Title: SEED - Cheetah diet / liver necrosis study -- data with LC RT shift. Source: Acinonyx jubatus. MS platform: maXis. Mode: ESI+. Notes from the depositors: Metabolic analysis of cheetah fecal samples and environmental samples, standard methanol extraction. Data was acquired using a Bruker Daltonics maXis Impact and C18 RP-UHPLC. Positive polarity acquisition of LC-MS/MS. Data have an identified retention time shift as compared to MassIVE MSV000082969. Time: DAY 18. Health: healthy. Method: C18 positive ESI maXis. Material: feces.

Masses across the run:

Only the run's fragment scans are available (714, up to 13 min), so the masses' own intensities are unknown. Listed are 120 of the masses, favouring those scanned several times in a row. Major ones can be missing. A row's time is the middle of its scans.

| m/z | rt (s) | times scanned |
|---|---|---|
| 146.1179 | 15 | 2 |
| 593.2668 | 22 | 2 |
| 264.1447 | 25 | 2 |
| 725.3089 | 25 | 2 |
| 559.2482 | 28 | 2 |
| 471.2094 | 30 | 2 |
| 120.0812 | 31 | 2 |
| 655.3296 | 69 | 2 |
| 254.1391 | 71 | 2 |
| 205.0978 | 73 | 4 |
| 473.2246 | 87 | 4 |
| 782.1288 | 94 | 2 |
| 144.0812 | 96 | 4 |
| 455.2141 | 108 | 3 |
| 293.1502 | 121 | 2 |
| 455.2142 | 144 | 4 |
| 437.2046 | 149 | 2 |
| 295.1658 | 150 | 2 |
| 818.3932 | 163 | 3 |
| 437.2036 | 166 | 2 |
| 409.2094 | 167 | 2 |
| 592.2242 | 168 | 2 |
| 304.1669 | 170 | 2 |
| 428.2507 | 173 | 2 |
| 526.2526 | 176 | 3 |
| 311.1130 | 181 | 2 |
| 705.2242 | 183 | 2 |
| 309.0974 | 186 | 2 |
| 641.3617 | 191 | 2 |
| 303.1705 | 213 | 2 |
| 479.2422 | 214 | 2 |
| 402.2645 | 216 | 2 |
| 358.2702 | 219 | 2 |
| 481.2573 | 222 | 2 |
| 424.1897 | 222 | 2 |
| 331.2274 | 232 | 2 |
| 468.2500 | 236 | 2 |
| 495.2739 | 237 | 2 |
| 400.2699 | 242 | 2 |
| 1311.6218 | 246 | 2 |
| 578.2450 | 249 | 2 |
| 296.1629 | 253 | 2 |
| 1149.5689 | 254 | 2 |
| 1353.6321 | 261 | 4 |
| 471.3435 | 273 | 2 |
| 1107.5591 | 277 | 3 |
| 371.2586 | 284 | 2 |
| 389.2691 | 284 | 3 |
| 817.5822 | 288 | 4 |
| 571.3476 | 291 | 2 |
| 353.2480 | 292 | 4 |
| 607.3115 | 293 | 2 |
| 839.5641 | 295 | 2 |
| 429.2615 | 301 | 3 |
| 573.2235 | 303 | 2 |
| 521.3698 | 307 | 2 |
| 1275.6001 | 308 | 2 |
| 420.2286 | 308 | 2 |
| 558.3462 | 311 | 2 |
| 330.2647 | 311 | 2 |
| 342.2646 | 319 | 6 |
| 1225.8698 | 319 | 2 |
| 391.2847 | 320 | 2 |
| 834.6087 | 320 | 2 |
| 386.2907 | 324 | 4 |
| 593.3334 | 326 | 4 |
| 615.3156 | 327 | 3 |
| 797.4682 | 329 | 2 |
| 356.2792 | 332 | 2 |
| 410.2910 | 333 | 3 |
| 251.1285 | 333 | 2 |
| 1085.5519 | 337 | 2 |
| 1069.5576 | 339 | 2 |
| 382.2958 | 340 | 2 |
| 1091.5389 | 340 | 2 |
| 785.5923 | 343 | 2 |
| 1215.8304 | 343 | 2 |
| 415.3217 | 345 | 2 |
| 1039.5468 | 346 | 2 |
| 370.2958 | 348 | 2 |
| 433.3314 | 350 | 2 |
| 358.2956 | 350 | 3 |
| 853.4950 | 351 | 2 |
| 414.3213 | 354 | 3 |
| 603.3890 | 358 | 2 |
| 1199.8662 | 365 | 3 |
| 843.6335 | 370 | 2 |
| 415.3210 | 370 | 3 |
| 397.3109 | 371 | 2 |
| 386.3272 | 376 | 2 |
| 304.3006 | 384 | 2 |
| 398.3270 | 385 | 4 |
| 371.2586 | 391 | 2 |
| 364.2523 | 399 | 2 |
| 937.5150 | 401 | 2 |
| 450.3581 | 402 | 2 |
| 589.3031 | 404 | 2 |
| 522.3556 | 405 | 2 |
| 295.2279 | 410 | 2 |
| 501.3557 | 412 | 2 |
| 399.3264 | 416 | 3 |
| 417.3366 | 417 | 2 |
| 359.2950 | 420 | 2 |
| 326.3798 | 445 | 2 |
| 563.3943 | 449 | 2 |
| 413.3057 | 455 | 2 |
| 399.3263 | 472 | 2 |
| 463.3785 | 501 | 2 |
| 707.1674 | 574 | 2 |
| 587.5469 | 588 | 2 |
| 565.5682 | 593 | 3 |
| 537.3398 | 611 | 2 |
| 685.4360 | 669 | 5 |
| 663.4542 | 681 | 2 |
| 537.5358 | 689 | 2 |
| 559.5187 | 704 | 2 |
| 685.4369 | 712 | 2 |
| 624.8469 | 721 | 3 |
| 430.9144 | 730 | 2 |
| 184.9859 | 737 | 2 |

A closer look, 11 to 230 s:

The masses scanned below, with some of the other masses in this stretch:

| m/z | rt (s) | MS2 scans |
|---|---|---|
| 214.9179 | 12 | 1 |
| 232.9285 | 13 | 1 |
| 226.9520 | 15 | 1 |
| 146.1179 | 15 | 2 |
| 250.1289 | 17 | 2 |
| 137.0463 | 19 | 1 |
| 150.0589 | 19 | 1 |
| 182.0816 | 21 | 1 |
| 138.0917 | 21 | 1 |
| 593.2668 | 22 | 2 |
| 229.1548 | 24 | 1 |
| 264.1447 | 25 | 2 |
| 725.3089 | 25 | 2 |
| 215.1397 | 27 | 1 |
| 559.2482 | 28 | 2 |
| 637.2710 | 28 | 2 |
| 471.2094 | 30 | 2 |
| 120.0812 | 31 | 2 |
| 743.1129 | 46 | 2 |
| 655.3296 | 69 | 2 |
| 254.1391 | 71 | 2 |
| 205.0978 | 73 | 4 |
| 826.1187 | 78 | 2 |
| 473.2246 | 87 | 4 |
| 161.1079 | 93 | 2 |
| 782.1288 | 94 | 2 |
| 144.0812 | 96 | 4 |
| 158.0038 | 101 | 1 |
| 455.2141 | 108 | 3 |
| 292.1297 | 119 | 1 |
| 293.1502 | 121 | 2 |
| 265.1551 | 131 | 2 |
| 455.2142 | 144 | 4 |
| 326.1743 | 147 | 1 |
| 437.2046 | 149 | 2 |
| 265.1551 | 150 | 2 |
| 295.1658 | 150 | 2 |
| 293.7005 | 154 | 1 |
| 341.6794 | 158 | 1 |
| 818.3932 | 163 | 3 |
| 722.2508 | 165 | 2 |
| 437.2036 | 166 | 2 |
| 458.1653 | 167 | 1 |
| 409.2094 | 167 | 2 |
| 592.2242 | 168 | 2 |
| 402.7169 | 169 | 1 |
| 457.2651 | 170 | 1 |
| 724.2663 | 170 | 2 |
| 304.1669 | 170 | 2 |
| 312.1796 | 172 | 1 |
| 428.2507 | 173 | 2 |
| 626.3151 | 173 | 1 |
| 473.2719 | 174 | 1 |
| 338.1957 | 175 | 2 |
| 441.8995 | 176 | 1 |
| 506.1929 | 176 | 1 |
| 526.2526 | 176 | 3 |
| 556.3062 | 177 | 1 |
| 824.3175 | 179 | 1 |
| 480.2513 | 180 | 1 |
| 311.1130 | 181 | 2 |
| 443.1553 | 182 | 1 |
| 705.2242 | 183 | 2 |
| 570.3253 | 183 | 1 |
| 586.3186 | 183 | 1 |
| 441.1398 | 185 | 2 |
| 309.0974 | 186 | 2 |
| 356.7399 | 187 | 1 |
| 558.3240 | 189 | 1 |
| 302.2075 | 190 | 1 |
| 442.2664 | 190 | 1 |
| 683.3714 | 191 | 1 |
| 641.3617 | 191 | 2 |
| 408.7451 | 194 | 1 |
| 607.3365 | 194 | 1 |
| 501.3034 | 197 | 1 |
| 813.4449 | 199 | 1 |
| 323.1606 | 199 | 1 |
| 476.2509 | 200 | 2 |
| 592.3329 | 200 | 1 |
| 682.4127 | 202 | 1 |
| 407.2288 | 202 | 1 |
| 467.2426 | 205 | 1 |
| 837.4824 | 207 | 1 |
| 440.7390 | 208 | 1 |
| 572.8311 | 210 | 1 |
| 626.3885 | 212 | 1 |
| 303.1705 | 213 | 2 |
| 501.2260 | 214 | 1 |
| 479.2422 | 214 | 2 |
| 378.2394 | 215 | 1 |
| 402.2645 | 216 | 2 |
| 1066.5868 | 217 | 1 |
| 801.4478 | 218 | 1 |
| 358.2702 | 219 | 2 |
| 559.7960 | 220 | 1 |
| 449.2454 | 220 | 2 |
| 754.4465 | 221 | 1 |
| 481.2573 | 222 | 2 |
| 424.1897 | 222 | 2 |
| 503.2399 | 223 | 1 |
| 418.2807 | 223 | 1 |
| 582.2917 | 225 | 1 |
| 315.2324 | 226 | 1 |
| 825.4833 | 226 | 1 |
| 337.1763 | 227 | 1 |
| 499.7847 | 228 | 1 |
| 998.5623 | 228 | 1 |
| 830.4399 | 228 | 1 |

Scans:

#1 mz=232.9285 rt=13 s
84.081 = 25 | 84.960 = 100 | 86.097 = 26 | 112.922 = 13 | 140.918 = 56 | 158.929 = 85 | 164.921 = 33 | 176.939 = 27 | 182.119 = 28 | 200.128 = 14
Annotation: Neutral losses: C2H2O3 to 158.929.

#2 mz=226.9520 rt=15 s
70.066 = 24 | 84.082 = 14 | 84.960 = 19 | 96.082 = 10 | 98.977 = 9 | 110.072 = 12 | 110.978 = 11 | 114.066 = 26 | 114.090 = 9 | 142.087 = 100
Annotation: Likely salt cluster ion. A better scan would help confirm this. Estimated probability 0.75.

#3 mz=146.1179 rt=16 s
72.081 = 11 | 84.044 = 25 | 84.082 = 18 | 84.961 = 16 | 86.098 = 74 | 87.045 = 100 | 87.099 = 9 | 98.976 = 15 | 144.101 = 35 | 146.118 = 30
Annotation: The ion is C7H16NO2+. A better scan would help confirm this. Estimated probability 0.98.
Annotated peaks:
  72.081 = C4H10N+
  84.044 = C4H6NO+
  84.082 = C5H10N+
  87.045 = C4H7O2+
  146.118 = C7H16NO2+ (precursor)

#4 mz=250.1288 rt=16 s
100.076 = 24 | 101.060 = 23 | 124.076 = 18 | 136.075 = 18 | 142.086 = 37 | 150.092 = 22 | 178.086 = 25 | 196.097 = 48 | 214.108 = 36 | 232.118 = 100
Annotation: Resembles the [M+H]+ spectrum of a known compound (CC(CO)NC(C=O)C(O)C(O)C(O)CO, m/z 238.1285); the precursor differs by +C. (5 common, 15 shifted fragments) So [M+H]+ of C10H19NO6. The formula is firmer than the structure.
Annotated peaks:
  100.076 = C5H10NO+
  124.076 = C7H10NO+
  136.075 = C8H10NO+
  142.086 = C7H12NO2+
  150.092 = C9H12NO+
  178.086 = C10H12NO2+
  196.097 = C10H14NO3+
  214.108 = C10H16NO4+
  232.118 = C10H18NO5+

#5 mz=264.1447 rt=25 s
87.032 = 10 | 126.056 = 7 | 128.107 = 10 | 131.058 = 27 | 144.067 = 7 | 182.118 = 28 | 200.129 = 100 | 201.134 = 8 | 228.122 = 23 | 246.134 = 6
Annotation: Likely formula C11H21NO6 ([M+H]+, ion C11H22NO6+). Estimated probability 0.99.
Annotated peaks:
  126.056 = C6H8NO2+
  128.107 = C7H14NO+
  182.118 = C10H16NO2+
  200.129 = C10H18NO3+
  246.134 = C11H20NO5+
Ranked candidates for C11H21NO6 [M+H]+:
  CC(C)CC(NCC(=O)C(O)C(O)CO)C(=O)O 19%
  CC(C)CC(NCC1(O)OCC(O)C1O)C(=O)O (in silico) 16%
  other 65%

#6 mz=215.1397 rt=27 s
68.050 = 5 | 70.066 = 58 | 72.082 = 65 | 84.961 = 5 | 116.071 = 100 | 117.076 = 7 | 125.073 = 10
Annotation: Valylproline, C10H18N2O3, [M+H]+, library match (level 2). SMILES CC(C)C(N)C(=O)N1CCCC1C(=O)O.
Annotated peaks:
  70.066 = C4H8N+ pyrrolinium (proline/pyrrolidine immonium)
  72.082 = C4H10N+ valine immonium
  116.071 = C5H10NO2+ from *N1CCCC1C(=O)O

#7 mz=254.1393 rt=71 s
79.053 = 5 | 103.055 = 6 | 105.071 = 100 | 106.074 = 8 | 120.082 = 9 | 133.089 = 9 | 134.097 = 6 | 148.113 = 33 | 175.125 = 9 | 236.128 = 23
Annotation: Likely formula C13H19NO4 ([M+H]+, ion C13H20NO4+). Estimated probability 0.85.
Annotated peaks:
  103.055 = C8H7+
  105.071 = C8H9+
  120.082 = C8H10N+
  134.097 = C9H12N+
  148.113 = C10H14N+
  236.128 = C13H18NO3+

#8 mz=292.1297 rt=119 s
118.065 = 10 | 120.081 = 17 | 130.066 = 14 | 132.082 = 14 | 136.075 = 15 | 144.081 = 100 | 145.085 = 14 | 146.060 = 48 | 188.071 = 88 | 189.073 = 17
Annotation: Likely formula C14H17N3O4 ([M+H]+, ion C14H18N3O4+). Estimated probability 0.96.
Annotated peaks:
  118.065 = C8H8N+
  120.081 = C8H10N+
  130.066 = C9H8N+
  132.082 = C9H10N+
  136.075 = C8H10NO+
  144.081 = C10H10N+
  146.060 = C9H8NO+
  188.071 = C11H10NO2+
Ranked candidates for C14H17N3O4 [M+H]+:
  NC(CO)C(=O)NC(Cc1c[nH]c2ccccc12)C(=O)O 54%
  other 46%

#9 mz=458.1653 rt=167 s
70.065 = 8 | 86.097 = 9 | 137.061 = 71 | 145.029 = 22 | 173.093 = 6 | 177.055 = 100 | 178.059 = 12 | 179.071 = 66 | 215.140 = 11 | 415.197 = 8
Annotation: The ion is C20H28NO11+. Estimated probability 0.92.
Annotated peaks:
  137.061 = C8H9O2+
  145.029 = C9H5O2+
  177.055 = C10H9O3+
  179.071 = C10H11O3+

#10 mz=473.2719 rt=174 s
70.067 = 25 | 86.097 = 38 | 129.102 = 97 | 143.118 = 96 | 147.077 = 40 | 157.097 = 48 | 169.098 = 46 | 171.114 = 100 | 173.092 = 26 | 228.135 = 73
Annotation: Likely formula C20H36N6O7 ([M+H]+, ion C20H37N6O7+). Estimated probability 0.90.
Annotated peaks:
  86.097 = C5H12N+
  129.102 = C6H13N2O+
  143.118 = C7H15N2O+
  147.077 = C5H11N2O3+
  157.097 = C7H13N2O2+
  169.098 = C8H13N2O2+
  171.114 = C8H15N2O2+
  173.092 = C7H13N2O3+
  228.135 = C10H18N3O3+
Ranked candidates for C20H36N6O7 [M+H]+:
  CC(C)CC(NC(=O)CN)C(=O)NCC(=O)NC(C(=O)NCC(=O)NC(C)C(=O)O)C(C)C (in silico) 11%
  other 89%

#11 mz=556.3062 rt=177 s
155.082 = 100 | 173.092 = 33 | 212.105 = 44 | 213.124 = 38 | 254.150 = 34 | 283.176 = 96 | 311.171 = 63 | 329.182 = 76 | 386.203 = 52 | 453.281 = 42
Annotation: Fragments with one fitting formula: 173.092 C7H13N2O3+, 155.082 C7H11N2O2+.

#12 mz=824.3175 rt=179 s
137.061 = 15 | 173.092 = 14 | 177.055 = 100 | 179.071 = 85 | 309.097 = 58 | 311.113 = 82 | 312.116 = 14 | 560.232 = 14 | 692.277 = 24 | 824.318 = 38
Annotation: Neutral losses: C5H8O4 to 692.277. Fragments with one fitting formula: 173.092 C7H13N2O3+.

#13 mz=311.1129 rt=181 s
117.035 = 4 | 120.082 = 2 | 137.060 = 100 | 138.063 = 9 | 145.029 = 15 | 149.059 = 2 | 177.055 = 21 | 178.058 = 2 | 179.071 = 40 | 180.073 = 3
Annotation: The ion is C15H19O7+. Estimated probability 0.96.
Annotated peaks:
  117.035 = C8H5O+
  137.060 = C8H9O2+
  145.029 = C9H5O2+
  177.055 = C10H9O3+
  179.071 = C10H11O3+

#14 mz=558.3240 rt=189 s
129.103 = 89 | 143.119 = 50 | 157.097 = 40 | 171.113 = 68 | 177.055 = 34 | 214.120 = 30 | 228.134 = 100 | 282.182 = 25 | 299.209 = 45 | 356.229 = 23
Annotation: Fragments with one fitting formula: 143.119 C7H15N2O+, 129.103 C6H13N2O+.

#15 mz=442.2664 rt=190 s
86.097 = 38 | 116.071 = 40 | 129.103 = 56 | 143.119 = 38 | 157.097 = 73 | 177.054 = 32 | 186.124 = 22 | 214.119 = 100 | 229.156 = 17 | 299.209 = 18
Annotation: Likely formula C20H35N5O6 ([M+H]+, ion C20H36N5O6+). Estimated probability 0.98. Class: Polypeptides.
Annotated peaks:
  86.097 = C5H12N+
  116.071 = C5H10NO2+
  129.103 = C6H13N2O+
  143.119 = C7H15N2O+
  157.097 = C7H13N2O2+
  177.054 = C10H9O3+
  186.124 = C8H16N3O2+
  214.119 = C9H16N3O3+
  229.156 = C11H21N2O3+
  299.209 = C14H27N4O3+

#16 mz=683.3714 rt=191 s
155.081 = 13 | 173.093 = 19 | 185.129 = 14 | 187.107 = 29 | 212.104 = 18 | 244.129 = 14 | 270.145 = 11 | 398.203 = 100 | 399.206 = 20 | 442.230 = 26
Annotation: Ion formula probably C28H52N8NaO10+. Another ion of the same compound would help confirm this. Estimated probability 0.53.
Annotated peaks:
  155.081 = C5H9N5O+•
  173.093 = C7H13N2O3+
  185.129 = C9H17N2O2+
  212.104 = C9H14N3O3+

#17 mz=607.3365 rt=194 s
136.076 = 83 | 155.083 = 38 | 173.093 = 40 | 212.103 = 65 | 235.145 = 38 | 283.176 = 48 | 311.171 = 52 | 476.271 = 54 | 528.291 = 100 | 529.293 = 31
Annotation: No confident match or formula.

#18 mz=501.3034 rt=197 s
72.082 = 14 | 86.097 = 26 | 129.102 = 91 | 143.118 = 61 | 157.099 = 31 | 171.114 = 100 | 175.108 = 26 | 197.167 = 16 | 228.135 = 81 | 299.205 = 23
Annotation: Likely formula C22H40N6O7 ([M+H]+, ion C22H41N6O7+). Estimated probability 0.91.
Annotated peaks:
  86.097 = C5H12N+
  129.102 = C6H13N2O+
  143.118 = C7H15N2O+
  171.114 = C8H15N2O2+
  175.108 = C7H15N2O3+
  228.135 = C10H18N3O3+
  299.205 = C9H27N6O5+

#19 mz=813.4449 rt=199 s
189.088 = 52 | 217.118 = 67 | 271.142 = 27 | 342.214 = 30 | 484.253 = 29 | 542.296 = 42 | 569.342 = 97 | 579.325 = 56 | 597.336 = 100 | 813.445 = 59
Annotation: No confident match or formula.

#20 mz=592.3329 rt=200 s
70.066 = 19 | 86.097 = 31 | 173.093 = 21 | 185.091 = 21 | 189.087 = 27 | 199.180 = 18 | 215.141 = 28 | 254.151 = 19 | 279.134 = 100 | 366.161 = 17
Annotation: Likely formula C29H45N5O8 ([M+H]+, ion C29H46N5O8+). A better scan would help confirm this. Estimated probability 0.80.
Annotated peaks:
  70.066 = C4H8N+
  86.097 = C5H12N+
  173.093 = C7H13N2O3+
  185.091 = C6H11N5O2+•
  189.087 = C7H13N2O4+
  215.141 = C13H17N3+•
  254.151 = C12H20N3O3+

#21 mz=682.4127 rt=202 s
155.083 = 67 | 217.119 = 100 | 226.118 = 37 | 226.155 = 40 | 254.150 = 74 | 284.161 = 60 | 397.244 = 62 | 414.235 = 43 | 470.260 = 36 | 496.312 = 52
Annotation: Likely formula C32H55N7O9 ([M+H]+, ion C32H56N7O9+). Estimated probability 0.92.
Annotated peaks:
  155.083 = C7H11N2O2+
  217.119 = C9H17N2O4+
  226.155 = C11H20N3O2+
  254.150 = C12H20N3O3+
  284.161 = C13H22N3O4+
  414.235 = C18H32N5O6+
  470.260 = C16H36N7O9+

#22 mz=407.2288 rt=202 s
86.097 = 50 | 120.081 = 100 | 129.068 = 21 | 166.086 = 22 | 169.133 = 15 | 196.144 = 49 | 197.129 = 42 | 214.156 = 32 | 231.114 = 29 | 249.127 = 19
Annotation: [M+H]+ of C20H30N4O5; a weak lead is Gln-Leu-Phe, CC(C)CC(NC(=O)C(N)CCC(N)=O)C(=O)NC(Cc1ccccc1)C(=O)O or something close to it. Estimated probability 0.52.
Annotated peaks:
  86.097 = C5H12N+
  120.081 = C8H10N+
  166.086 = C9H12NO2+
  196.144 = C10H18N3O+
  197.129 = C10H17N2O2+
  214.156 = C10H20N3O2+
  231.114 = C13H15N2O2+

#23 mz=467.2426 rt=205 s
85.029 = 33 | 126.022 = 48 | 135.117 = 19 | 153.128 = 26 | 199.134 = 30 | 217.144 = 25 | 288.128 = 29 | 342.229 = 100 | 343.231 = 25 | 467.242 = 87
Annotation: Likely formula C20H38N2O8S ([M+H]+, ion C20H39N2O8S+). Estimated probability 0.91.
Annotated peaks:
  85.029 = C4H5O2+
  126.022 = C2H8NO3S+
  135.117 = C10H15+
  153.128 = C10H17O+
  199.134 = C11H19O3+
  217.144 = C11H21O4+
  288.128 = C13H22NO4S+
  342.229 = C18H32NO5+
  467.242 = C20H39N2O8S+ (precursor)
Ranked candidates for C20H38N2O8S [M+H]+:
  C[N+](C)(C)CC(CC(=O)[O-])OC(=O)CCCCCCCCCC(=O)NCCS(=O)(=O)O (in silico) 23%
  other 77%

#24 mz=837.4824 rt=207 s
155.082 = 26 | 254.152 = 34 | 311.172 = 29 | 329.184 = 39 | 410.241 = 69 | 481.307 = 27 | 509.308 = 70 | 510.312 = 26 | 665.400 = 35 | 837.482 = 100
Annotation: Likely formula C38H64N10O11 ([M+H]+, ion C38H65N10O11+). Estimated probability 0.90. Class: Polypeptides.
Annotated peaks:
  155.082 = C7H11N2O2+
  837.482 = C38H65N10O11+ (precursor)
Ranked candidates for C38H64N10O11 [M+H]+:
  CC(C)C(N)C(=O)N1CCCC1C(=O)NCC(=O)NC(C(=O)NCC(=O)NC(C(=O)N1CCCC1C(=O)NCC(=O)NC(C(=O)NCC(=O)O)C(C)C)C(C)C)C(C)C 46%
  other 54%

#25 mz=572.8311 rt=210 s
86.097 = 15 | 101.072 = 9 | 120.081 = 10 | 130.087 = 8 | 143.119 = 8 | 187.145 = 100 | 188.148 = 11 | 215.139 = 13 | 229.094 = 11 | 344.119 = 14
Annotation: Fragments with one fitting formula: 143.119 C7H15N2O+, 120.081 C8H10N+, 101.072 C4H9N2O+, 86.097 C5H12N+.

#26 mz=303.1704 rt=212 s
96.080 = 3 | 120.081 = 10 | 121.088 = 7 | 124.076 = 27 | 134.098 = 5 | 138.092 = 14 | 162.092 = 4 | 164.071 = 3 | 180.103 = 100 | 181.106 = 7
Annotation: Ion formula probably C17H23N2O3+. Estimated probability 0.53.
Annotated peaks:
  120.081 = C8H10N+
  124.076 = C7H10NO+
  134.098 = C9H12N+
  138.092 = C8H12NO+
  180.103 = C10H14NO2+

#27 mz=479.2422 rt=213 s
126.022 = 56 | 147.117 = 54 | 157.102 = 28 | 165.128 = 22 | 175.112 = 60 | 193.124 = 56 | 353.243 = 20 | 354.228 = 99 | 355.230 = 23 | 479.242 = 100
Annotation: Fragments with one fitting formula: 165.128 C11H17O+, 157.102 C12H13+, 147.117 C11H15+.

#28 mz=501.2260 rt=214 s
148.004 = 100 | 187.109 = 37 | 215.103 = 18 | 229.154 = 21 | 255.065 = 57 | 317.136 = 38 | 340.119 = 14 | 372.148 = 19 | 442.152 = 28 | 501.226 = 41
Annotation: Neutral losses: C3H9N to 442.152.

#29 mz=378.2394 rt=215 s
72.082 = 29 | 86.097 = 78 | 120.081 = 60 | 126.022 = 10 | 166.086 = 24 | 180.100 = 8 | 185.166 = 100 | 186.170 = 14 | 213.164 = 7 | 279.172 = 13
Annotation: Likely formula C20H31N3O4 ([M+H]+, ion C20H32N3O4+). Estimated probability 0.98. Class: Polypeptides.
Annotated peaks:
  86.097 = C5H12N+
  120.081 = C8H10N+
  166.086 = C9H12NO2+
  185.166 = C10H21N2O+
  213.164 = C16H21+
  279.172 = C15H23N2O3+
Ranked candidates for C20H31N3O4 [M+H]+:
  Val-Leu-Phe, CC(C)CC(NC(=O)C(N)C(C)C)C(=O)NC(Cc1ccccc1)C(=O)O 19%
  Val-Ile-Phe, CCC(C)C(NC(=O)C(N)C(C)C)C(=O)NC(Cc1ccccc1)C(=O)O 8%
  other 73%

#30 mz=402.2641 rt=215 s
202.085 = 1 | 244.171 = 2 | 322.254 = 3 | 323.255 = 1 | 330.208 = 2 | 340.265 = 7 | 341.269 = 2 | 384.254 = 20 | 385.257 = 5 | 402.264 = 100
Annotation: Likely formula C24H35NO4 ([M+H]+, ion C24H36NO4+). Estimated probability 0.88.
Annotated peaks:
  244.171 = C16H22NO+
  322.254 = C23H32N+
  330.208 = C20H28NO3+
  340.265 = C23H34NO+
  384.254 = C24H34NO3+
  402.264 = C24H36NO4+ (precursor)

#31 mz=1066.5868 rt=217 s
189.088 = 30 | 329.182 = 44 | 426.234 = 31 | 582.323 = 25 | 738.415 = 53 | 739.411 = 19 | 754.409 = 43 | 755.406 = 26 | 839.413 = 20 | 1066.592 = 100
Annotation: Unassigned.

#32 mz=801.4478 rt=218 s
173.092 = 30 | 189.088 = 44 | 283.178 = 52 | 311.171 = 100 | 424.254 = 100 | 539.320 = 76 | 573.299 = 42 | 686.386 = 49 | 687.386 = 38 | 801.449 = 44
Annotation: Fragments with one fitting formula: 173.092 C7H13N2O3+.

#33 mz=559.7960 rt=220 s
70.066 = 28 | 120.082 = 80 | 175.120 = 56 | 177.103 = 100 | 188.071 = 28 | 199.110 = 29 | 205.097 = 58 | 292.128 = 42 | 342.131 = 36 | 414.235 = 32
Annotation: Fragments with one fitting formula: 120.082 C8H10N+. Possible markers: 120.082 (phenylalanine immonium).

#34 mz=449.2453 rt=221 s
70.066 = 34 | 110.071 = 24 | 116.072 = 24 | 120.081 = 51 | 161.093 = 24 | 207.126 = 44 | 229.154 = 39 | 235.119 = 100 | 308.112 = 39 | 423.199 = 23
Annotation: Reads as magnesium adduct ion (MgC17H37N4O8+). Estimated probability 0.81.

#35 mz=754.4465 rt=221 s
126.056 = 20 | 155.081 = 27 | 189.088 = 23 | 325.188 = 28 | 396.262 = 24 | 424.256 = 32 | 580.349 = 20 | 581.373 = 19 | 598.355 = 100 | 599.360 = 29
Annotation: Fragments with one fitting formula: 126.056 C6H8NO2+.

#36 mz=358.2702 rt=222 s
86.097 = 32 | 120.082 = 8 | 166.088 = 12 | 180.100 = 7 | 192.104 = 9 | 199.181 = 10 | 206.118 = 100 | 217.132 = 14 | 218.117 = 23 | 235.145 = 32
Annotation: Ion formula probably C18H36N3O4+. Some main peaks are unassigned, so the spectrum may be mixed.

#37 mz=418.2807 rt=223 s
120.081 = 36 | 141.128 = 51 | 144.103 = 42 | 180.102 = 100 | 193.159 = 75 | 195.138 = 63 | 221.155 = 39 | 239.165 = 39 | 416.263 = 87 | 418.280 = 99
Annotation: Ion formula probably C21H40NO7+. Estimated probability 0.72.
Annotated peaks:
  120.081 = C8H10N+
  141.128 = C9H17O+
  144.103 = C7H14NO2+
  180.102 = C10H14NO2+
  193.159 = C13H21O+
  195.138 = C12H19O2+
  221.155 = C14H21O2+
  239.165 = C14H23O3+
  418.280 = C21H40NO7+ (precursor)

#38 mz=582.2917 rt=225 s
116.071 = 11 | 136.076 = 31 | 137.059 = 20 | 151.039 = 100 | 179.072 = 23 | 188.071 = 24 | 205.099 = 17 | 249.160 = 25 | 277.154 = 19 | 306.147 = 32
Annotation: Likely formula C30H39N5O7 ([M+H]+, ion C30H40N5O7+). A better scan would help confirm this. Estimated probability 0.90.
Annotated peaks:
  116.071 = C5H10NO2+
  136.076 = C8H10NO+
  137.059 = C6H7N3O+•
  151.039 = C8H7O3+
  179.072 = C10H11O3+
  188.071 = C11H10NO2+
  205.099 = C11H13N2O2+
  249.160 = C14H21N2O2+
Ranked candidates for C30H39N5O7 [M+H]+:
  CCC(C)C(NC(=O)C(N)Cc1ccc(O)cc1)C(=O)NC(C(=O)NC(Cc1c[nH]c2ccccc12)C(=O)O)C(C)O (in silico) 7%
  CC(C)CC(NC(=O)C(N)Cc1ccc(O)cc1)C(=O)NC(C(=O)NC(Cc1c[nH]c2ccccc12)C(=O)O)C(C)O (in silico) 5%
  other 88%

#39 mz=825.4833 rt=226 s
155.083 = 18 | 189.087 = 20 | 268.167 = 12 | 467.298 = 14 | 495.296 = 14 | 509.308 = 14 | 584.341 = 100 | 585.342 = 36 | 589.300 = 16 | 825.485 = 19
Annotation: No confident match or formula.

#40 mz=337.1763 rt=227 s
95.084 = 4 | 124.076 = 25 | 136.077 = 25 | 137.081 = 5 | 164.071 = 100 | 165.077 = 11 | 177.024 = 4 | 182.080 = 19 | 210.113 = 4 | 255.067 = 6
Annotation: Ion formula probably C17H25N2O5+. Estimated probability 0.54.
Annotated peaks:
  124.076 = C7H10NO+
  136.077 = C8H10NO+
  164.071 = C9H10NO2+
  210.113 = C11H16NO3+

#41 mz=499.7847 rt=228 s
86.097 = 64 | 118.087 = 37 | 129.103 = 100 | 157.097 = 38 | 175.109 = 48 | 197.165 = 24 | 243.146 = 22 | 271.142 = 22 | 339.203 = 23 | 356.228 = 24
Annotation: Fragments with one fitting formula: 118.087 C5H12NO2+, 86.097 C5H12N+. Possible markers: 86.097 (leucine or isoleucine immonium).

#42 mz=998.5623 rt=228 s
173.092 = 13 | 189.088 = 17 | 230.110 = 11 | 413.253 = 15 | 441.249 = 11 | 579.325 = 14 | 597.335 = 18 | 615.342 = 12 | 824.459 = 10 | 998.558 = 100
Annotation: No confident match or formula.

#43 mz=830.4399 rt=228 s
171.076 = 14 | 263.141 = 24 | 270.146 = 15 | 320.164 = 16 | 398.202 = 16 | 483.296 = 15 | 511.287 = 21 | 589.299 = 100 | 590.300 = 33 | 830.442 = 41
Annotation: Fragments with one fitting formula: 171.076 C7H11N2O3+.

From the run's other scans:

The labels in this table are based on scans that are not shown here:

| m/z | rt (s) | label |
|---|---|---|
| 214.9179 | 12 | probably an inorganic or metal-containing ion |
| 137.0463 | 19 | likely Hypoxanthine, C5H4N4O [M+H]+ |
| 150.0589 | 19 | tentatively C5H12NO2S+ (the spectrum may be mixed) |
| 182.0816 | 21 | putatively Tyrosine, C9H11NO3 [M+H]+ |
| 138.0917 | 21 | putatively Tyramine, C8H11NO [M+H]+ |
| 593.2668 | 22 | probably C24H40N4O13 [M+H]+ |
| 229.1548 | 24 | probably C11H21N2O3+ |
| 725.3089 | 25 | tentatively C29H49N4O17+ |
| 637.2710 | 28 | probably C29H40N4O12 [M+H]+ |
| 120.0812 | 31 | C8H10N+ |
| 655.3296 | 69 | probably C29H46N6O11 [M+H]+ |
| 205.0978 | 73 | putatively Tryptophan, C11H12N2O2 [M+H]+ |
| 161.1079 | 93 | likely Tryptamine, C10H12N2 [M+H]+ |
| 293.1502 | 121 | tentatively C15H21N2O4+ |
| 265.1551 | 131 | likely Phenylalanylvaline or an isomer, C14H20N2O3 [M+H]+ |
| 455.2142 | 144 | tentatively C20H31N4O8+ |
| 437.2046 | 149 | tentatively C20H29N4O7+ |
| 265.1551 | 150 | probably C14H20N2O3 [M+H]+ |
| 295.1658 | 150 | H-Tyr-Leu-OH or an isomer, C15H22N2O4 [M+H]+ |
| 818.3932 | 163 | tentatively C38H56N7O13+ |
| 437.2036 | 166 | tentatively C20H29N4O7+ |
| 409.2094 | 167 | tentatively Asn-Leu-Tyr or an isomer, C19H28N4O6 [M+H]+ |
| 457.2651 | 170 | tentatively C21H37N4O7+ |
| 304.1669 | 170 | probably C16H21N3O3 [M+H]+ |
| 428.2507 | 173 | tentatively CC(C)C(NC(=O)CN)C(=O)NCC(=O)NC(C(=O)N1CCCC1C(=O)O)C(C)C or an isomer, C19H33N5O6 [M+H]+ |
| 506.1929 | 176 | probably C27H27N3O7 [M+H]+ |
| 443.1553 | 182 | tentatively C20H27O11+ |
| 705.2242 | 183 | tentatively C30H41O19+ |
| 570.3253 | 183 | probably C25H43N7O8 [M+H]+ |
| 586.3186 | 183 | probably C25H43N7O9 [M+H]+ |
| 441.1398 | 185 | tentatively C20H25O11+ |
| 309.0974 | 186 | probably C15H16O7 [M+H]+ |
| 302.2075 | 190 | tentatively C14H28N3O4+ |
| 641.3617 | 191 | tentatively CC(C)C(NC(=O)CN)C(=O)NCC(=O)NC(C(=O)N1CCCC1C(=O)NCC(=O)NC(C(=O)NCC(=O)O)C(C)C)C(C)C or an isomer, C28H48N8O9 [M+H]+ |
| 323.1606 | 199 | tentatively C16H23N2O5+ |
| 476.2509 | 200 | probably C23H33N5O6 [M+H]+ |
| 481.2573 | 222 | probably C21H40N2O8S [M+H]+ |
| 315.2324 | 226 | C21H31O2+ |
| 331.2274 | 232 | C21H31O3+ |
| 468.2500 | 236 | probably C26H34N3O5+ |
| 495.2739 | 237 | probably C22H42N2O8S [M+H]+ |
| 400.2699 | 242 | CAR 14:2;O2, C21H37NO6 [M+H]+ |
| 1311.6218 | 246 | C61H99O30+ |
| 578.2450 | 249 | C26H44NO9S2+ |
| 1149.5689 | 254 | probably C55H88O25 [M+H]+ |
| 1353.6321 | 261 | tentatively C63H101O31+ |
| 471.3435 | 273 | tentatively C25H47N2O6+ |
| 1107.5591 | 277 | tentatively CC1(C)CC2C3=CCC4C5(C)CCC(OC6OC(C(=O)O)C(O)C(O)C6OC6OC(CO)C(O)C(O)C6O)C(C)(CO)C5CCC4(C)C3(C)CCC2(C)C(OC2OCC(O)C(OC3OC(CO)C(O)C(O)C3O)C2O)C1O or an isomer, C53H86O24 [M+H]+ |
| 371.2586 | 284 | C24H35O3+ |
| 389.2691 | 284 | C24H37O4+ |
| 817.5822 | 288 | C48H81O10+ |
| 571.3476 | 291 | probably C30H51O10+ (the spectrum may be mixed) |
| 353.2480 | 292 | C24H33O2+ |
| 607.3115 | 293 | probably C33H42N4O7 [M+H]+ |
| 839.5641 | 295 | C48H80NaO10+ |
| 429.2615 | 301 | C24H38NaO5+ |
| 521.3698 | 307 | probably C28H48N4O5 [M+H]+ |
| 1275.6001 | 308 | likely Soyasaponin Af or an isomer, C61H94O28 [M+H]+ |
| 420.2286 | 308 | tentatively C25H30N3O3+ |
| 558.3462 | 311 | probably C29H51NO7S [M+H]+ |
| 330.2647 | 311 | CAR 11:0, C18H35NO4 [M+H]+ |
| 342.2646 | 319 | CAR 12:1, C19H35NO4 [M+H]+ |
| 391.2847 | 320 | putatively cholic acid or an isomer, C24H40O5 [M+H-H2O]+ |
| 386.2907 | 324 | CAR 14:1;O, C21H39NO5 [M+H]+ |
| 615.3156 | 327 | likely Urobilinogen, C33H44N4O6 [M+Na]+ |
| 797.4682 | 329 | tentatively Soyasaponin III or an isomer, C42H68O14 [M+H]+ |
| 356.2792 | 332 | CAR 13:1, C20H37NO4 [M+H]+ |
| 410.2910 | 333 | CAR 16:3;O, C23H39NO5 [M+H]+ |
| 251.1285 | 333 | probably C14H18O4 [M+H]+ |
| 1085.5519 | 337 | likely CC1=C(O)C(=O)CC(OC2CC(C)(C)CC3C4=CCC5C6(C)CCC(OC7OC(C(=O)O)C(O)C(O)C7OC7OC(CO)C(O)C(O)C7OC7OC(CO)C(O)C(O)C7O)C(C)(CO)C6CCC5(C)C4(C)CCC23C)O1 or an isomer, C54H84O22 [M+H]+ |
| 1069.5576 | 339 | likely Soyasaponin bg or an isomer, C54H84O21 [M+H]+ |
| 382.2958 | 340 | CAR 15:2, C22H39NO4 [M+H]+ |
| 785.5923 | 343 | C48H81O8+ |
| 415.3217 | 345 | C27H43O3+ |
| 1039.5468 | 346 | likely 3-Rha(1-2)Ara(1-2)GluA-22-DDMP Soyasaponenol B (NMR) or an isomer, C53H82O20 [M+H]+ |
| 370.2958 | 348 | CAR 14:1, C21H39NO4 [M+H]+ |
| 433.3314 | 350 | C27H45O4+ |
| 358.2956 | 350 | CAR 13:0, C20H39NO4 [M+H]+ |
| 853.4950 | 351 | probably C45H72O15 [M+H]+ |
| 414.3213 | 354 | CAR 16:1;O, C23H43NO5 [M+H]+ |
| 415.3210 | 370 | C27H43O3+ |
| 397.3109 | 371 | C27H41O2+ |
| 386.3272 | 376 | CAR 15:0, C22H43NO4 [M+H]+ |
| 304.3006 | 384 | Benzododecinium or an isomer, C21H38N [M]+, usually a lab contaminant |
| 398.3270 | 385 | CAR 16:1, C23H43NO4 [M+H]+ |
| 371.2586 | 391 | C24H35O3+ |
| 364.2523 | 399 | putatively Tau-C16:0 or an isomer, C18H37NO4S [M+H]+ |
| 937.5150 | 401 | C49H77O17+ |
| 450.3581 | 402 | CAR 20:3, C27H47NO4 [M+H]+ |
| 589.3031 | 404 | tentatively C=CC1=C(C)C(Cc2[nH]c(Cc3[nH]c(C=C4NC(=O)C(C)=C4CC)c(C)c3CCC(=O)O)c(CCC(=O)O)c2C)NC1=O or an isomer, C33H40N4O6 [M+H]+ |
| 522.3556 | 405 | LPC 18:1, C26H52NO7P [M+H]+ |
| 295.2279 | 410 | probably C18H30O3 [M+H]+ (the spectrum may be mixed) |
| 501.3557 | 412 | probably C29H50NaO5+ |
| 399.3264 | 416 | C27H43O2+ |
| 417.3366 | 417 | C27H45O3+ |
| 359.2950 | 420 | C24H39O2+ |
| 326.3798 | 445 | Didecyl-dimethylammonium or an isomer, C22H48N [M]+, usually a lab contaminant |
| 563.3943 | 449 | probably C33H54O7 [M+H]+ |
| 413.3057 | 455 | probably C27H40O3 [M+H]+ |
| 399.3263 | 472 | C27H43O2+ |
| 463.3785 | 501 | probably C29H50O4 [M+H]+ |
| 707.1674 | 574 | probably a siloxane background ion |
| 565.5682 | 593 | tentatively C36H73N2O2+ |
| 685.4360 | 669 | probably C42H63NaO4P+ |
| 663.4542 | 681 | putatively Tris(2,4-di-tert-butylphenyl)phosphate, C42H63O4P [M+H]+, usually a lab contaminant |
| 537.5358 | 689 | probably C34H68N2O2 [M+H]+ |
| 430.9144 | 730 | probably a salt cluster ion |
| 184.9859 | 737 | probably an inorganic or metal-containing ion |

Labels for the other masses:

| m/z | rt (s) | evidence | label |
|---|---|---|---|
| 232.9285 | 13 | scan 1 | unknown |
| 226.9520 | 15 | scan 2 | probably a salt cluster ion |
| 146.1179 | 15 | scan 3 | probably C7H16NO2+ |
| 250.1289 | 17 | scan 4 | probably C10H19NO6 [M+H]+ |
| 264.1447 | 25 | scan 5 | probably C11H21NO6 [M+H]+ |
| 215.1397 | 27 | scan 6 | putatively Valylproline, C10H18N2O3 [M+H]+ |
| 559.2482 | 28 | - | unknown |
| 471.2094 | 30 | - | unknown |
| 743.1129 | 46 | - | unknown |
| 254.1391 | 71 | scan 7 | probably C13H19NO4 [M+H]+ |
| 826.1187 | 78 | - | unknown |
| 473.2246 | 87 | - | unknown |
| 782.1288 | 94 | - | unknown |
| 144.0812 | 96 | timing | probably [M+H-NH3]+ of the molecule that gives 161.1079 (likely Tryptamine) |
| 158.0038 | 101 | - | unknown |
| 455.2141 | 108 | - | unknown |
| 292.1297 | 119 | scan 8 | probably C14H17N3O4 [M+H]+ |
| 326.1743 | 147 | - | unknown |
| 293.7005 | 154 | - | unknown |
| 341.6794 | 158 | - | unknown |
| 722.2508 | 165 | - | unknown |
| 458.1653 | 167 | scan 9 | C20H28NO11+ |
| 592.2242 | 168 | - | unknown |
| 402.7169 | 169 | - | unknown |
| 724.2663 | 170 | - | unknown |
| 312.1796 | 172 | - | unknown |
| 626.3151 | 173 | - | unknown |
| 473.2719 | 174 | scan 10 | probably C20H36N6O7 [M+H]+ |
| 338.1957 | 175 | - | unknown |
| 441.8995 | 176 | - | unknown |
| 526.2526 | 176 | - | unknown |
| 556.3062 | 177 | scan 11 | unknown |
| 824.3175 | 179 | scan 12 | unknown |
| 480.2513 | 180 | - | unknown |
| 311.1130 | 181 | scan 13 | C15H19O7+ |
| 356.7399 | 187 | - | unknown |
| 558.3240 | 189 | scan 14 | unknown |
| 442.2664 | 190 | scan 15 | probably C20H35N5O6 [M+H]+ |
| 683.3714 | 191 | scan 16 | tentatively C28H52N8NaO10+ |
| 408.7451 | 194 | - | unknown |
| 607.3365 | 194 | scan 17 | unknown |
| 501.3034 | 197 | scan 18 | probably C22H40N6O7 [M+H]+ |
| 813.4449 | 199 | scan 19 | unknown |
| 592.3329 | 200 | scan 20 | probably C29H45N5O8 [M+H]+ |
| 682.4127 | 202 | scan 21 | probably C32H55N7O9 [M+H]+ |
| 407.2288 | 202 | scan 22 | tentatively Gln-Leu-Phe or an isomer, C20H30N4O5 [M+H]+ |
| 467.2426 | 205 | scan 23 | probably C20H38N2O8S [M+H]+ |
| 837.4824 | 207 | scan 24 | probably C38H64N10O11 [M+H]+ |
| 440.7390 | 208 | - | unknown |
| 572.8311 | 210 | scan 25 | unknown |
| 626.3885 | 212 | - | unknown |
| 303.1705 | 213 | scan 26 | tentatively C17H23N2O3+ |
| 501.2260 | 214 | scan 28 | unknown |
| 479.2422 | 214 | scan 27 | unknown |
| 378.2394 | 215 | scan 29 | probably C20H31N3O4 [M+H]+ |
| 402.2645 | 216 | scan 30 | probably C24H35NO4 [M+H]+ |
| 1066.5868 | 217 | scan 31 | unknown |
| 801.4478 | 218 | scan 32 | unknown |
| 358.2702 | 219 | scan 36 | tentatively C18H36N3O4+ (the spectrum may be mixed) |
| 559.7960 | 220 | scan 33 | unknown |
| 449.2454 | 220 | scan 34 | probably a magnesium adduct ion |
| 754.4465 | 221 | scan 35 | unknown |
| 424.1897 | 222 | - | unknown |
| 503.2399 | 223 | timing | probably [M+Na]+ of the molecule that gives 481.2573 (C21H40N2O8S) |
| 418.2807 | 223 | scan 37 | tentatively C21H40NO7+ |
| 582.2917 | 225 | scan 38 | probably C30H39N5O7 [M+H]+ |
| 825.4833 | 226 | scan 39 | unknown |
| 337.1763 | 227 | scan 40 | tentatively C17H25N2O5+ |
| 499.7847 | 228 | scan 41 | unknown |
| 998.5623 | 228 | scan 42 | unknown |
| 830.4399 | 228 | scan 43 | unknown |
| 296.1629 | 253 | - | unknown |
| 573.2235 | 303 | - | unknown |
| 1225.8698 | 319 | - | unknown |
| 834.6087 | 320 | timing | probably [2M+NH4]+ of the molecule that gives 391.2847 (putatively cholic acid or an isomer) |
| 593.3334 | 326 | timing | probably [M+H]+ of the molecule that gives 615.3156 (likely Urobilinogen) |
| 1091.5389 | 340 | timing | probably [M+Na]+ of the molecule that gives 1069.5576 (likely Soyasaponin bg or an isomer) |
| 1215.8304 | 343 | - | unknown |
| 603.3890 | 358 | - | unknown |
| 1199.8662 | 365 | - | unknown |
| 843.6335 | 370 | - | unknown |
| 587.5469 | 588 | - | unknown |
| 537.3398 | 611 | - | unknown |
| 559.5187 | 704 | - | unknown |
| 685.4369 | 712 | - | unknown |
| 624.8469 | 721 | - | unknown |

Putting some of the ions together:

- At 93 s, 2 masses probably come from one molecule, likely Tryptamine (C10H12N2): 161.1079 [M+H]+ and 144.0812 [M+H-NH3]+.
- At 222 s, 2 masses probably come from one molecule, C21H40N2O8S: 481.2573 [M+H]+ and 503.2399 [M+Na]+.
- At 320 s, 2 masses probably come from one molecule, putatively cholic acid or an isomer (C24H40O5): 391.2847 [M+H-H2O]+ and 834.6087 [2M+NH4]+.
- At 327 s, 2 masses probably come from one molecule, likely Urobilinogen (C33H44N4O6): 615.3156 [M+Na]+ and 593.3334 [M+H]+.
- At 339 s, 2 masses probably come from one molecule, likely Soyasaponin bg or an isomer (C54H84O21): 1069.5576 [M+H]+ and 1091.5389 [M+Na]+.